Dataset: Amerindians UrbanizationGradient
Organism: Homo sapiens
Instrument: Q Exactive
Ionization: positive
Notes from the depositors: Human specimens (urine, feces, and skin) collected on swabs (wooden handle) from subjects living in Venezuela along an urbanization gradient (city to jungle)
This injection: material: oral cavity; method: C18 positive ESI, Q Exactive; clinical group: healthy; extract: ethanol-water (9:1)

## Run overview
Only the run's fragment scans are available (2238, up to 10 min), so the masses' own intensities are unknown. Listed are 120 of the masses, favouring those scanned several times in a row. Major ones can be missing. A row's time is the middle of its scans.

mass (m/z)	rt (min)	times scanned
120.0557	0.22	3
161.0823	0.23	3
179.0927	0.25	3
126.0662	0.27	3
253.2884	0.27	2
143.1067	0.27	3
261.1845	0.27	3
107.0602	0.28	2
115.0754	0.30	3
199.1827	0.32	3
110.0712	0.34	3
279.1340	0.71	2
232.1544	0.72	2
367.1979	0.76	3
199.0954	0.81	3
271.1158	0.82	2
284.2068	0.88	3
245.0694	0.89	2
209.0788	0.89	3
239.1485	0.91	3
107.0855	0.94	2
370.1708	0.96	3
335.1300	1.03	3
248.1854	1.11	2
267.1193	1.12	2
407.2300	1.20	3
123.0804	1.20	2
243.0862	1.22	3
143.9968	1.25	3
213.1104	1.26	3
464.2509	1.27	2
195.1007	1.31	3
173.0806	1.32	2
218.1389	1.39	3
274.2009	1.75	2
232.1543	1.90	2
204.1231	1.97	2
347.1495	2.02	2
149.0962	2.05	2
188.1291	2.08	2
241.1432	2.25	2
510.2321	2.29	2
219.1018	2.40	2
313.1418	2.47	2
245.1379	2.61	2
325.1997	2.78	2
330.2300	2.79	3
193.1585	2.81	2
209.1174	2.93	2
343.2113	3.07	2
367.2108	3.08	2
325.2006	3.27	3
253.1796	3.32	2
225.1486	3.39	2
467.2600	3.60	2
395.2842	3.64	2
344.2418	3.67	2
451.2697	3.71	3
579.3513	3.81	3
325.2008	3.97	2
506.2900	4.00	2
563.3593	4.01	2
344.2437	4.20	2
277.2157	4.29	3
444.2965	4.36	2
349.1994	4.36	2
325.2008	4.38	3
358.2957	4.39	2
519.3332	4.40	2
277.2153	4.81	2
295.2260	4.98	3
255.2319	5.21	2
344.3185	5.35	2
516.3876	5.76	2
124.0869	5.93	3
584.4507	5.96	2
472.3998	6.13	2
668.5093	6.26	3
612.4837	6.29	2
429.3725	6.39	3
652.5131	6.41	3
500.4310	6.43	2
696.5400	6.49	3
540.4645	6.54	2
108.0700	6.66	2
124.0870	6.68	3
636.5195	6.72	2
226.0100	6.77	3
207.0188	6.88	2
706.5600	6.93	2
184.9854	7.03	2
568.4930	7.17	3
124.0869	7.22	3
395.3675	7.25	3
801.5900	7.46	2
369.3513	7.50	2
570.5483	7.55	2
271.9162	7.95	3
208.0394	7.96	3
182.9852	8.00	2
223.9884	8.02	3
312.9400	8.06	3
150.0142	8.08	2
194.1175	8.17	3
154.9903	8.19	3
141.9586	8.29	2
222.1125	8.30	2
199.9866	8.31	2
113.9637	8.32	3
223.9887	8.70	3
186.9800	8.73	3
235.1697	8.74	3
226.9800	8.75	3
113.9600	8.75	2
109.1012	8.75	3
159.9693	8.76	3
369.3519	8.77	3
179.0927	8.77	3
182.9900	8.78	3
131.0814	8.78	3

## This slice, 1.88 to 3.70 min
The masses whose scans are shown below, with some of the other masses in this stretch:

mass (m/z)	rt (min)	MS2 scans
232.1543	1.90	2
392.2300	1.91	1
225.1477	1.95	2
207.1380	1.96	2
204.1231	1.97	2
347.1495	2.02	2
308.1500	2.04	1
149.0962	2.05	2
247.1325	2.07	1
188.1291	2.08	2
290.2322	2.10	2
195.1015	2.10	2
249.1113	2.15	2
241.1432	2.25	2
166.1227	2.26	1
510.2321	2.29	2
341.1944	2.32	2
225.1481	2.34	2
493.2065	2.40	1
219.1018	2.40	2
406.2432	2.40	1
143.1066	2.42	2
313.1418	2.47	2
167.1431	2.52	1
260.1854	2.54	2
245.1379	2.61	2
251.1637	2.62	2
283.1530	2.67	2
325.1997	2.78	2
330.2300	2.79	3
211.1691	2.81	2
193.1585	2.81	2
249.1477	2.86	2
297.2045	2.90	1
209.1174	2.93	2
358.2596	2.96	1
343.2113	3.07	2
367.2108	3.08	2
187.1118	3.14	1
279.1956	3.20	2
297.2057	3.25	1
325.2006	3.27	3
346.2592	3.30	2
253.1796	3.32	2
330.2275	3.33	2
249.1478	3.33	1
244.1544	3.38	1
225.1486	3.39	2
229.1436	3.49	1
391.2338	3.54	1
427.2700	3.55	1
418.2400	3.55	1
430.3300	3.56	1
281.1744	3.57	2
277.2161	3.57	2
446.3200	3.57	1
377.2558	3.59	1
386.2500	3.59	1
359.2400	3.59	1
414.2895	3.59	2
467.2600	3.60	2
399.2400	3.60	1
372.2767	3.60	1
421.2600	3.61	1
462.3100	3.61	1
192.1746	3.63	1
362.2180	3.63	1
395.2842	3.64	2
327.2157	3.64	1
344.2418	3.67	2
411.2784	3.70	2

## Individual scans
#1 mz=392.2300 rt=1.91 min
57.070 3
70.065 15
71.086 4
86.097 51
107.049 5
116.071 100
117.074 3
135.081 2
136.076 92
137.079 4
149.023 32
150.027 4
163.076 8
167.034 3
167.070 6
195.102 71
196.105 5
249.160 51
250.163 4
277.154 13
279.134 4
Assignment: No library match. No formula scored well. By mass alone: 116.071 C5H10NO2+, 86.097 C5H12N+, 70.065 C4H8N+. Possible markers: 86.097 (leucine or isoleucine immonium), 70.065 (proline immonium).

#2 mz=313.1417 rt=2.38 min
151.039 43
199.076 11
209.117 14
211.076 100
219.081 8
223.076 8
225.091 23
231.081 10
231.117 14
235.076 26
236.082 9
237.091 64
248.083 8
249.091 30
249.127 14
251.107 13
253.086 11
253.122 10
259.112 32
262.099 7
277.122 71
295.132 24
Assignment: The ion is C19H21O4+. Possibly formed in the source.
Assigned peaks: 151.039 = C8H7O3+ | 199.076 = C13H11O2+ | 209.117 = C12H17O3+ | 211.076 = C14H11O2+ | 219.081 = C16H11O+ | 223.076 = C15H11O2+ | 225.091 = C15H13O2+ | 231.081 = C17H11O+ | 231.117 = C18H15+ | 235.076 = C16H11O2+ | 237.091 = C16H13O2+ | 249.091 = C17H13O2+ | 249.127 = C18H17O+ | 251.107 = C17H15O2+ | 253.086 = C16H13O3+ | 253.122 = C17H17O2+ | 259.112 = C19H15O+ | 277.122 = C19H17O2+ | 295.132 = C19H19O3+

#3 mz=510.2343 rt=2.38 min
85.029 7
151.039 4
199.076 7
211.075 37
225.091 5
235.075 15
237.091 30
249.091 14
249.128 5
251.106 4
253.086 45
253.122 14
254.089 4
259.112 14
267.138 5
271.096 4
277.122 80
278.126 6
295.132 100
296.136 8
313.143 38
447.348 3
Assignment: Ion C25H36NO10+, likely [M+NH4]+ of C25H32O10; structure open.
Assigned peaks: 85.029 = C4H5O2+ | 151.039 = C8H7O3+ | 199.076 = C13H11O2+ | 211.075 = C14H11O2+ | 225.091 = C15H13O2+ | 235.075 = C16H11O2+ | 237.091 = C16H13O2+ | 249.091 = C17H13O2+ | 249.128 = C18H17O+ | 251.106 = C17H15O2+ | 253.086 = C16H13O3+ | 253.122 = C17H17O2+ | 259.112 = C19H15O+ | 267.138 = C18H19O2+ | 277.122 = C19H17O2+ | 313.143 = C19H21O4+

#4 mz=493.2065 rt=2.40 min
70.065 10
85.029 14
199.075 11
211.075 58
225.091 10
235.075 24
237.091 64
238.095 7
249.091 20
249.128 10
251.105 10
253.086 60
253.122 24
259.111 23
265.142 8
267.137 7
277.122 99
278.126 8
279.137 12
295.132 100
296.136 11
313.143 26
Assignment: Ion C25H33O10+, likely [M+H]+ of C25H32O10; structure open.
Assigned peaks: 85.029 = C4H5O2+ | 199.075 = C13H11O2+ | 211.075 = C14H11O2+ | 225.091 = C15H13O2+ | 235.075 = C16H11O2+ | 237.091 = C16H13O2+ | 249.091 = C17H13O2+ | 249.128 = C18H17O+ | 253.086 = C16H13O3+ | 253.122 = C17H17O2+ | 259.111 = C19H15O+ | 267.137 = C18H19O2+ | 279.137 = C19H19O2+ | 295.132 = C19H19O3+ | 313.143 = C19H21O4+

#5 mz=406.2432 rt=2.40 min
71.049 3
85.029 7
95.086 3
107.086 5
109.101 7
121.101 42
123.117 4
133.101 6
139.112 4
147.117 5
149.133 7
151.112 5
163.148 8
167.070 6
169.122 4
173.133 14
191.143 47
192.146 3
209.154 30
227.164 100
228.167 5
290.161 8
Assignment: Ion C19H36NO8+, likely [M+NH4]+ of C19H32O8; structure open.
Assigned peaks: 85.029 = C4H5O2+ | 107.086 = C8H11+ | 109.101 = C8H13+ | 149.133 = C11H17+ | 151.112 = C10H15O+ | 163.148 = C12H19+ | 167.070 = C9H11O3+ | 173.133 = C13H17+ | 191.143 = C13H19O+ | 209.154 = C13H21O2+ | 227.164 = C13H23O3+ | 290.161 = C13H24NO6+

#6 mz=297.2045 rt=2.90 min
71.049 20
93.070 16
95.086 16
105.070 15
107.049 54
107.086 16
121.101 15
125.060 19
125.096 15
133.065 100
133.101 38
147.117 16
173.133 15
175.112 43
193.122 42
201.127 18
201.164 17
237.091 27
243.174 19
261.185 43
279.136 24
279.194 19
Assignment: The ion is C17H29O4+.
Chance of each structure for C17H28O4 [M+H]+: 0.08 Albocycline K3, CC1=CC=CC(C)(O)CCC(=O)OC(C)C(C)CCC1O | 0.05 5,6-Dihydrocineromycin B, CC1=CCCC(C)C(C)OC(=O)C=CC(C)(O)CCC1O | 0.87 other
Assigned peaks: 71.049 = C4H7O+ | 93.070 = C7H9+ | 95.086 = C7H11+ | 105.070 = C8H9+ | 107.049 = C7H7O+ | 107.086 = C8H11+ | 125.060 = C7H9O2+ | 133.065 = C9H9O+ | 193.122 = C12H17O2+ | 201.127 = C14H17O+ | 201.164 = C15H21+ | 243.174 = C17H23O+ | 261.185 = C17H25O2+

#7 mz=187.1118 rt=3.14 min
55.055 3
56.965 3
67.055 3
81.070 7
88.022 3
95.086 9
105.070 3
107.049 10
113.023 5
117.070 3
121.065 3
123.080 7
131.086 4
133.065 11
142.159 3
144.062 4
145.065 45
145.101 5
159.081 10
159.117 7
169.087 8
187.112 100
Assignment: The ion is C13H15O+.
Assigned peaks: 55.055 = C4H7+ | 67.055 = C5H7+ | 81.070 = C6H9+ | 95.086 = C7H11+ | 105.070 = C8H9+ | 107.049 = C7H7O+ | 117.070 = C9H9+ | 121.065 = C8H9O+ | 131.086 = C10H11+ | 133.065 = C9H9O+ | 145.065 = C10H9O+ | 145.101 = C11H13+ | 159.081 = C11H11O+ | 159.117 = C12H15+ | 187.112 = C13H15O+ precursor

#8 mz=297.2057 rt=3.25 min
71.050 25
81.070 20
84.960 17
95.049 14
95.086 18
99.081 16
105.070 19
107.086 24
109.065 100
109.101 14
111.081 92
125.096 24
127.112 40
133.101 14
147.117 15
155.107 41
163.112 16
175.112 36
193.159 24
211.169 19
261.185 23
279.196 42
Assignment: Tentative composition C17H29O4+.
Assigned peaks: 71.050 = C4H7O+ | 81.070 = C6H9+ | 95.049 = C6H7O+ | 95.086 = C7H11+ | 99.081 = C6H11O+ | 105.070 = C8H9+ | 107.086 = C8H11+ | 109.065 = C7H9O+ | 109.101 = C8H13+ | 111.081 = C7H11O+ | 127.112 = C8H15O+ | 155.107 = C9H15O2+ | 163.112 = C11H15O+ | 193.159 = C13H21O+ | 211.169 = C13H23O2+ | 261.185 = C17H25O2+ | 279.196 = C17H27O3+

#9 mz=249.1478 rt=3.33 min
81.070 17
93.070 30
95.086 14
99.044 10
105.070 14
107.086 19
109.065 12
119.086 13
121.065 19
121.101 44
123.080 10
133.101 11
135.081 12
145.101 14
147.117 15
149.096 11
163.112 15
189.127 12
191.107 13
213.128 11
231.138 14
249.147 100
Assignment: [M+H-2H2O]+, C15H24O5, CC1CCC2C(C)C(O)OC3OC4(C)CCC1C32OO4, Dihydroartemisinin [level 2].
Assigned peaks: 81.070 = C6H9+ | 93.070 = C7H9+ | 95.086 = C7H11+ | 105.070 = C8H9+ | 107.086 = C8H11+ | 109.065 = C7H9O+ | 119.086 = C9H11+ | 121.065 = C8H9O+ | 135.081 = C9H11O+ | 145.101 = C11H13+ | 149.096 = C10H13O+ | 163.112 = C11H15O+ | 189.127 = C13H17O+ | 191.107 = C12H15O2+ | 213.128 = C15H17O+ | 231.138 = C15H19O2+ | 249.147 = C15H21O3+ precursor

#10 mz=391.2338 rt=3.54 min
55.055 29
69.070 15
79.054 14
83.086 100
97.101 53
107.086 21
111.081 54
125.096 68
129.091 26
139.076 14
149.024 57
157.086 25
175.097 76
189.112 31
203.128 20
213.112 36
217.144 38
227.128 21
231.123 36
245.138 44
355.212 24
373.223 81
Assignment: Tentative composition C19H35O8+.
Assigned peaks: 55.055 = C4H7+ | 69.070 = C5H9+ | 79.054 = C6H7+ | 83.086 = C6H11+ | 97.101 = C7H13+ | 107.086 = C8H11+ | 111.081 = C7H11O+ | 129.091 = C7H13O2+ | 139.076 = C8H11O2+ | 149.024 = C8H5O3+ | 157.086 = C8H13O3+ | 175.097 = C8H15O4+ | 189.112 = C9H17O4+ | 203.128 = C10H19O4+ | 213.112 = C11H17O4+ | 217.144 = C11H21O4+ | 227.128 = C12H19O4+ | 231.123 = C11H19O5+ | 245.138 = C12H21O5+ | 355.212 = C19H31O6+ | 373.223 = C19H33O7+

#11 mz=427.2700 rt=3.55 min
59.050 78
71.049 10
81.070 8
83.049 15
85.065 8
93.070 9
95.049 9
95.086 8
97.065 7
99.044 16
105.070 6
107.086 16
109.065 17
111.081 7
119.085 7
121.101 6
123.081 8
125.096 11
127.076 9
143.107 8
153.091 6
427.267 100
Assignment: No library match. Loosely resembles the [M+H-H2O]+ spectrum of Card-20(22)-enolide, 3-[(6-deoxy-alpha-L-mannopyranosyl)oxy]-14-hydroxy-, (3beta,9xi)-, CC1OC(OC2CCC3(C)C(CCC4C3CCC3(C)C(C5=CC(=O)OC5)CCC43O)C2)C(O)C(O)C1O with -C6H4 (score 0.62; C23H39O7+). Ranked ion formulas (unconfirmed): C23H39O7+, score 0.53. Under C23H39O7+: fragment formulas: 153.091 C9H13O2+, 143.107 C8H15O2+, 127.076 C7H11O2+, 119.085 C9H11+, 111.081 C7H11O+, 109.065 C7H9O+, 107.086 C8H11+, 105.070 C8H9+, 99.044 C5H7O2+, 97.065 C6H9O+, 95.086 C7H11+, 95.049 C6H7O+, 93.070 C7H9+, 85.065 C5H9O+, 83.049 C5H7O+, 81.070 C6H9+, 71.049 C4H7O+, 59.050 C3H7O+.

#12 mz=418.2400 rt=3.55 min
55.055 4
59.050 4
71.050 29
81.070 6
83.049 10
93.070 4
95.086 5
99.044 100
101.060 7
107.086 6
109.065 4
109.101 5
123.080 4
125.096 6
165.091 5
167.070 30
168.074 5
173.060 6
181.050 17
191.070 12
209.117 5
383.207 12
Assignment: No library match. No formula scored well. By mass alone: 109.101 C8H13+, 107.086 C8H11+, 101.060 C5H9O2+, 99.044 C5H7O2+, 95.086 C7H11+, 83.049 C5H7O+, 81.070 C6H9+, 71.050 C4H7O+.

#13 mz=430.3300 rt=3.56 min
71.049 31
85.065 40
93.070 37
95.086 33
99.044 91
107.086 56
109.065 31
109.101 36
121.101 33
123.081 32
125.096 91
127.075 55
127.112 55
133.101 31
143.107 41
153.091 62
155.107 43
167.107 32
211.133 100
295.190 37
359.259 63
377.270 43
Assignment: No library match. Ranked ion formulas (unconfirmed): C27H44NO3+, score 0.44. By mass alone: 127.075 C7H11O2+, 109.101 C8H13+, 107.086 C8H11+, 99.044 C5H7O2+, 95.086 C7H11+, 93.070 C7H9+, 85.065 C5H9O+, 71.049 C4H7O+.

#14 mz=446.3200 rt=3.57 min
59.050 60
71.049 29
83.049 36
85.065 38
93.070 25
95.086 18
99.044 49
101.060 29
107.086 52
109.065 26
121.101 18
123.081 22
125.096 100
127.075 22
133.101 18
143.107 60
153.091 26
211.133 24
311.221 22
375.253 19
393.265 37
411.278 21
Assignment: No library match. No formula scored well. By mass alone: 143.107 C8H15O2+, 127.075 C7H11O2+, 109.065 C7H9O+, 107.086 C8H11+, 101.060 C5H9O2+, 99.044 C5H7O2+, 95.086 C7H11+, 93.070 C7H9+, 85.065 C5H9O+, 83.049 C5H7O+, 71.049 C4H7O+, 59.050 C3H7O+.

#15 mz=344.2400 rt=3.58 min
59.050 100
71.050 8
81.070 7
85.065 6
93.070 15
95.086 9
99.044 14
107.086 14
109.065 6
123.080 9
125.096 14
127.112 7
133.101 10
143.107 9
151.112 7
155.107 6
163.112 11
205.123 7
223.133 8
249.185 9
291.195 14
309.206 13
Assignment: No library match. No formula scored well. By mass alone: 109.065 C7H9O+, 107.086 C8H11+, 99.044 C5H7O2+, 95.086 C7H11+, 93.070 C7H9+, 85.065 C5H9O+, 81.070 C6H9+, 71.050 C4H7O+, 59.050 C3H7O+.

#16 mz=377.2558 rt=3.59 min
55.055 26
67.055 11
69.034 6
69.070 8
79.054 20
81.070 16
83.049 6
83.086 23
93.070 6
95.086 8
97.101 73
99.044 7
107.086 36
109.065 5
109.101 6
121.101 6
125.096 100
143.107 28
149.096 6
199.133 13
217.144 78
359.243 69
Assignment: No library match. Ranked ion formulas (unconfirmed): C20H33N4O3+, score 0.63; C23H34N2NaO+, score 0.09. If right, neutral C20H32N4O3, [M+H]+. Under C20H33N4O3+: fragment formulas: 359.243 C20H31N4O2+, 217.144 C12H17N4+, 199.133 C11H19O3+, 149.096 C10H13O+, 143.107 C8H15O2+, 109.101 C8H13+, 109.065 C7H9O+, 107.086 C8H11+, 99.044 C5H7O2+, 97.101 C7H13+, 95.086 C7H11+, 93.070 C7H9+, 83.086 C6H11+, 83.049 C5H7O+, 81.070 C6H9+, 79.054 C6H7+, 69.070 C5H9+, 69.034 C4H5O+, 67.055 C5H7+, 55.055 C4H7+.

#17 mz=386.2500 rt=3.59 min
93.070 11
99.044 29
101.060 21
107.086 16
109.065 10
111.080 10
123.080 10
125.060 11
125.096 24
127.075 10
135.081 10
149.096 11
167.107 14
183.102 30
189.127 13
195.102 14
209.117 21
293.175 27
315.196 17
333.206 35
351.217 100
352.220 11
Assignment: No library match. No formula scored well. By mass alone: 149.096 C10H13O+, 135.081 C9H11O+, 109.065 C7H9O+, 107.086 C8H11+, 101.060 C5H9O2+, 99.044 C5H7O2+, 93.070 C7H9+.

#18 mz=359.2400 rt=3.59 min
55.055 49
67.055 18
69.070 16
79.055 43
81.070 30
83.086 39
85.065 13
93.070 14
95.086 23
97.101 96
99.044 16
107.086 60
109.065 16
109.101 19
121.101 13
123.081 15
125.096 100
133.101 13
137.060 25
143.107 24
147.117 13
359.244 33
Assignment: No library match. Ranked ion formulas (unconfirmed): C17H36NaO6+, score 0.08. By mass alone: 143.107 C8H15O2+, 109.101 C8H13+, 107.086 C8H11+, 99.044 C5H7O2+, 97.101 C7H13+, 95.086 C7H11+, 93.070 C7H9+, 85.065 C5H9O+, 83.086 C6H11+, 81.070 C6H9+, 79.055 C6H7+, 69.070 C5H9+, 67.055 C5H7+, 55.055 C4H7+.

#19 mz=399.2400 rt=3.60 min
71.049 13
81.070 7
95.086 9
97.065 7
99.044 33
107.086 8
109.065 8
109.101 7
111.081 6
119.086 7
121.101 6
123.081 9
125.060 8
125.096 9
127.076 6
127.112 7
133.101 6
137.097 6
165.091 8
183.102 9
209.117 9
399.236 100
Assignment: Tentative composition C21H35O7+. A better scan would help confirm this.
Assigned peaks: 71.049 = C4H7O+ | 81.070 = C6H9+ | 95.086 = C7H11+ | 97.065 = C6H9O+ | 99.044 = C5H7O2+ | 107.086 = C8H11+ | 109.065 = C7H9O+ | 109.101 = C8H13+ | 111.081 = C7H11O+ | 119.086 = C9H11+ | 125.060 = C7H9O2+ | 127.076 = C7H11O2+ | 127.112 = C8H15O+ | 137.097 = C9H13O+ | 165.091 = C10H13O2+ | 183.102 = C10H15O3+ | 209.117 = C12H17O3+ | 399.236 = C21H35O7+ precursor

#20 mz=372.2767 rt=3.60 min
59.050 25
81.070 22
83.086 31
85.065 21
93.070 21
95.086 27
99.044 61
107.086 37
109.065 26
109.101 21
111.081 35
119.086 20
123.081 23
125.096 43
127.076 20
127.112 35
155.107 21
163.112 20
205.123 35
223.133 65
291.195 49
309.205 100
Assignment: Tentative composition C20H38NO5+. A better scan would help confirm this.
Assigned peaks: 59.050 = C3H7O+ | 81.070 = C6H9+ | 83.086 = C6H11+ | 85.065 = C5H9O+ | 93.070 = C7H9+ | 95.086 = C7H11+ | 99.044 = C5H7O2+ | 107.086 = C8H11+ | 109.065 = C7H9O+ | 109.101 = C8H13+ | 111.081 = C7H11O+ | 119.086 = C9H11+ | 127.076 = C7H11O2+ | 127.112 = C8H15O+ | 155.107 = C9H15O2+ | 163.112 = C11H15O+ | 291.195 = C18H27O3+ | 309.205 = C18H29O4+

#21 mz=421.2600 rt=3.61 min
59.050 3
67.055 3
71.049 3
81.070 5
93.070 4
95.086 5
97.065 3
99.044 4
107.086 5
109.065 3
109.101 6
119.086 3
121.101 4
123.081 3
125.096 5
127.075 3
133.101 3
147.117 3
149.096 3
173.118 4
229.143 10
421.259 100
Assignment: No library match. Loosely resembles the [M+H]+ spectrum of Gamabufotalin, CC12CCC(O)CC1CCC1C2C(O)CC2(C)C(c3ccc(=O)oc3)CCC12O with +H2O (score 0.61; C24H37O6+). Ranked ion formulas (unconfirmed): C24H37O6+, score 0.70. Under C24H37O6+: assigned ions: 229.143 C12H21O4+, 173.118 C9H17O3+, 149.096 C10H13O+, 127.075 C7H11O2+, 119.086 C9H11+, 109.101 C8H13+, 109.065 C7H9O+, 107.086 C8H11+, 99.044 C5H7O2+, 97.065 C6H9O+, 95.086 C7H11+, 93.070 C7H9+, 81.070 C6H9+, 71.049 C4H7O+, 67.055 C5H7+, 59.050 C3H7O+.

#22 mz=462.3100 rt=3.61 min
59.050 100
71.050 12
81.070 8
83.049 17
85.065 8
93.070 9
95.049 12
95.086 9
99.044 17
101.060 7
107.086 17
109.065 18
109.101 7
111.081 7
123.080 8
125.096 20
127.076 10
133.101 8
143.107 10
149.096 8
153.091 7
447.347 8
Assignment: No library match. No formula scored well. By mass alone: 149.096 C10H13O+, 127.076 C7H11O2+, 109.101 C8H13+, 109.065 C7H9O+, 107.086 C8H11+, 101.060 C5H9O2+, 99.044 C5H7O2+, 95.086 C7H11+, 95.049 C6H7O+, 93.070 C7H9+, 85.065 C5H9O+, 83.049 C5H7O+, 81.070 C6H9+, 71.050 C4H7O+, 59.050 C3H7O+.

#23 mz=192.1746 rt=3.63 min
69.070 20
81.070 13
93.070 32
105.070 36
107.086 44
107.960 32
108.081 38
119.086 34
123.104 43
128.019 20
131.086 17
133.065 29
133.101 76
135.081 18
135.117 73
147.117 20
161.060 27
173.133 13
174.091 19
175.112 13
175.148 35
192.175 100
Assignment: The ion is C13H22N+.
Assigned peaks: 69.070 = C5H9+ | 81.070 = C6H9+ | 93.070 = C7H9+ | 105.070 = C8H9+ | 107.086 = C8H11+ | 108.081 = C7H10N+ | 119.086 = C9H11+ | 175.148 = C13H19+ | 192.175 = C13H22N+ precursor

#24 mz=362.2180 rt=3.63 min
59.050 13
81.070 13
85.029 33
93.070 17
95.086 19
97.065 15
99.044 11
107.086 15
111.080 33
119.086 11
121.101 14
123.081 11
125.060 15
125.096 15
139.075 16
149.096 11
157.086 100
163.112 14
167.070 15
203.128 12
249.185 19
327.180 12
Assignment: Tentative composition C17H32NO7+.
Chance of each structure for C17H28O7 [M+NH4]+: 0.16 Monic acid A, CC(=CC(=O)O)CC1OCC(CC2OC2C(C)C(C)O)C(O)C1O | 0.84 other
Assigned peaks: 59.050 = C3H7O+ | 81.070 = C6H9+ | 85.029 = C4H5O2+ | 93.070 = C7H9+ | 95.086 = C7H11+ | 97.065 = C6H9O+ | 99.044 = C5H7O2+ | 107.086 = C8H11+ | 111.080 = C7H11O+ | 119.086 = C9H11+ | 125.060 = C7H9O2+ | 139.075 = C8H11O2+ | 149.096 = C10H13O+ | 157.086 = C8H13O3+ | 163.112 = C11H15O+ | 167.070 = C9H11O3+ | 203.128 = C10H19O4+ | 249.185 = C16H25O2+ | 327.180 = C17H27O6+

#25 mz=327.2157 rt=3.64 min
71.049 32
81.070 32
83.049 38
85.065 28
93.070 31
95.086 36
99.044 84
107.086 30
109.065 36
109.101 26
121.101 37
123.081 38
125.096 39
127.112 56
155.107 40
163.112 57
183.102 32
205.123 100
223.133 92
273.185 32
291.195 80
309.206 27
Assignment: The ion is C18H31O5+.
Assigned peaks: 71.049 = C4H7O+ | 81.070 = C6H9+ | 83.049 = C5H7O+ | 85.065 = C5H9O+ | 93.070 = C7H9+ | 95.086 = C7H11+ | 99.044 = C5H7O2+ | 107.086 = C8H11+ | 109.065 = C7H9O+ | 109.101 = C8H13+ | 127.112 = C8H15O+ | 155.107 = C9H15O2+ | 163.112 = C11H15O+ | 183.102 = C10H15O3+ | 223.133 = C13H19O3+ | 273.185 = C18H25O2+ | 291.195 = C18H27O3+ | 309.206 = C18H29O4+

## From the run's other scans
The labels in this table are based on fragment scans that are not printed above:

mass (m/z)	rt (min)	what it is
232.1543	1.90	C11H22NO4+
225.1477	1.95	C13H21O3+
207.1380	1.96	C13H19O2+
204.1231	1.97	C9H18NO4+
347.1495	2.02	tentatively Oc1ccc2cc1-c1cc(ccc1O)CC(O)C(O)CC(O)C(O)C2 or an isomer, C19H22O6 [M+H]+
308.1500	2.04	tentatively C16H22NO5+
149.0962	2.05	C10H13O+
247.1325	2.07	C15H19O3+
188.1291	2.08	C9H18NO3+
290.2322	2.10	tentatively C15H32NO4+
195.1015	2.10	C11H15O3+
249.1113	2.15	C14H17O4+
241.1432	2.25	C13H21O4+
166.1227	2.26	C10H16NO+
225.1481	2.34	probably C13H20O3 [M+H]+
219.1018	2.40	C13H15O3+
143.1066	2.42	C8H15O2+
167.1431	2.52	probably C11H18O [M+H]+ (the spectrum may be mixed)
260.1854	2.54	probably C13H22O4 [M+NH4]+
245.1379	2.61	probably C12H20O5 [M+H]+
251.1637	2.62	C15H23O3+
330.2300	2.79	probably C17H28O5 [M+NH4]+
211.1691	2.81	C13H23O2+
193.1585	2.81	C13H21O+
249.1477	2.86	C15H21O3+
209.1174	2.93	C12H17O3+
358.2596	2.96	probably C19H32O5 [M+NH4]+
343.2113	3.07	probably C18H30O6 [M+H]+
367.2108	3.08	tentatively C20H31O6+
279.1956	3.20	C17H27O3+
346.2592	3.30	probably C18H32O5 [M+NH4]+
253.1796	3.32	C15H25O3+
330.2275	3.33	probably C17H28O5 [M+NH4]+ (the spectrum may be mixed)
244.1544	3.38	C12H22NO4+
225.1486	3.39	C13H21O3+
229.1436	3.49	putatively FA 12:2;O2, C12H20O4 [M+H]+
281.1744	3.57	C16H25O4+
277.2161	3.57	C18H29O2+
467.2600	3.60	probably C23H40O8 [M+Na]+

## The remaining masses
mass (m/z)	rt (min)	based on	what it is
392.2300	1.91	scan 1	unlabelled
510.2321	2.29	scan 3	probably C25H32O10 [M+NH4]+
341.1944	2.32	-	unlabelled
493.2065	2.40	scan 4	probably C25H32O10 [M+H]+
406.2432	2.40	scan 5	probably C19H32O8 [M+NH4]+
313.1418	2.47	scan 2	C19H21O4+
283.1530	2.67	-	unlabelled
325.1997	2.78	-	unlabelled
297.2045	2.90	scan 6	C17H29O4+
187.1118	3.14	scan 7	C13H15O+
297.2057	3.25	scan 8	tentatively C17H29O4+
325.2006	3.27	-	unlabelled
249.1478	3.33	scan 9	putatively Dihydroartemisinin, C15H24O5 [M+H-2H2O]+
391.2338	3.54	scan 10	tentatively C19H35O8+
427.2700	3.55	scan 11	unlabelled
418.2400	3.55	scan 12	unlabelled
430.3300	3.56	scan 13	unlabelled
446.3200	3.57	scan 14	unlabelled
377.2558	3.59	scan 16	unlabelled
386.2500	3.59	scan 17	unlabelled
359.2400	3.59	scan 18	unlabelled
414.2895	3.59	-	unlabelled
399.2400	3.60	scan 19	tentatively C21H35O7+
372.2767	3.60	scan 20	tentatively C20H38NO5+
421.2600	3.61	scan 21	unlabelled
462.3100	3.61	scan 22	unlabelled
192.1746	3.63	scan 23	C13H22N+
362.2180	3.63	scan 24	tentatively C17H32NO7+
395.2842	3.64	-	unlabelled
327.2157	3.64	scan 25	C18H31O5+
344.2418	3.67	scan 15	unlabelled
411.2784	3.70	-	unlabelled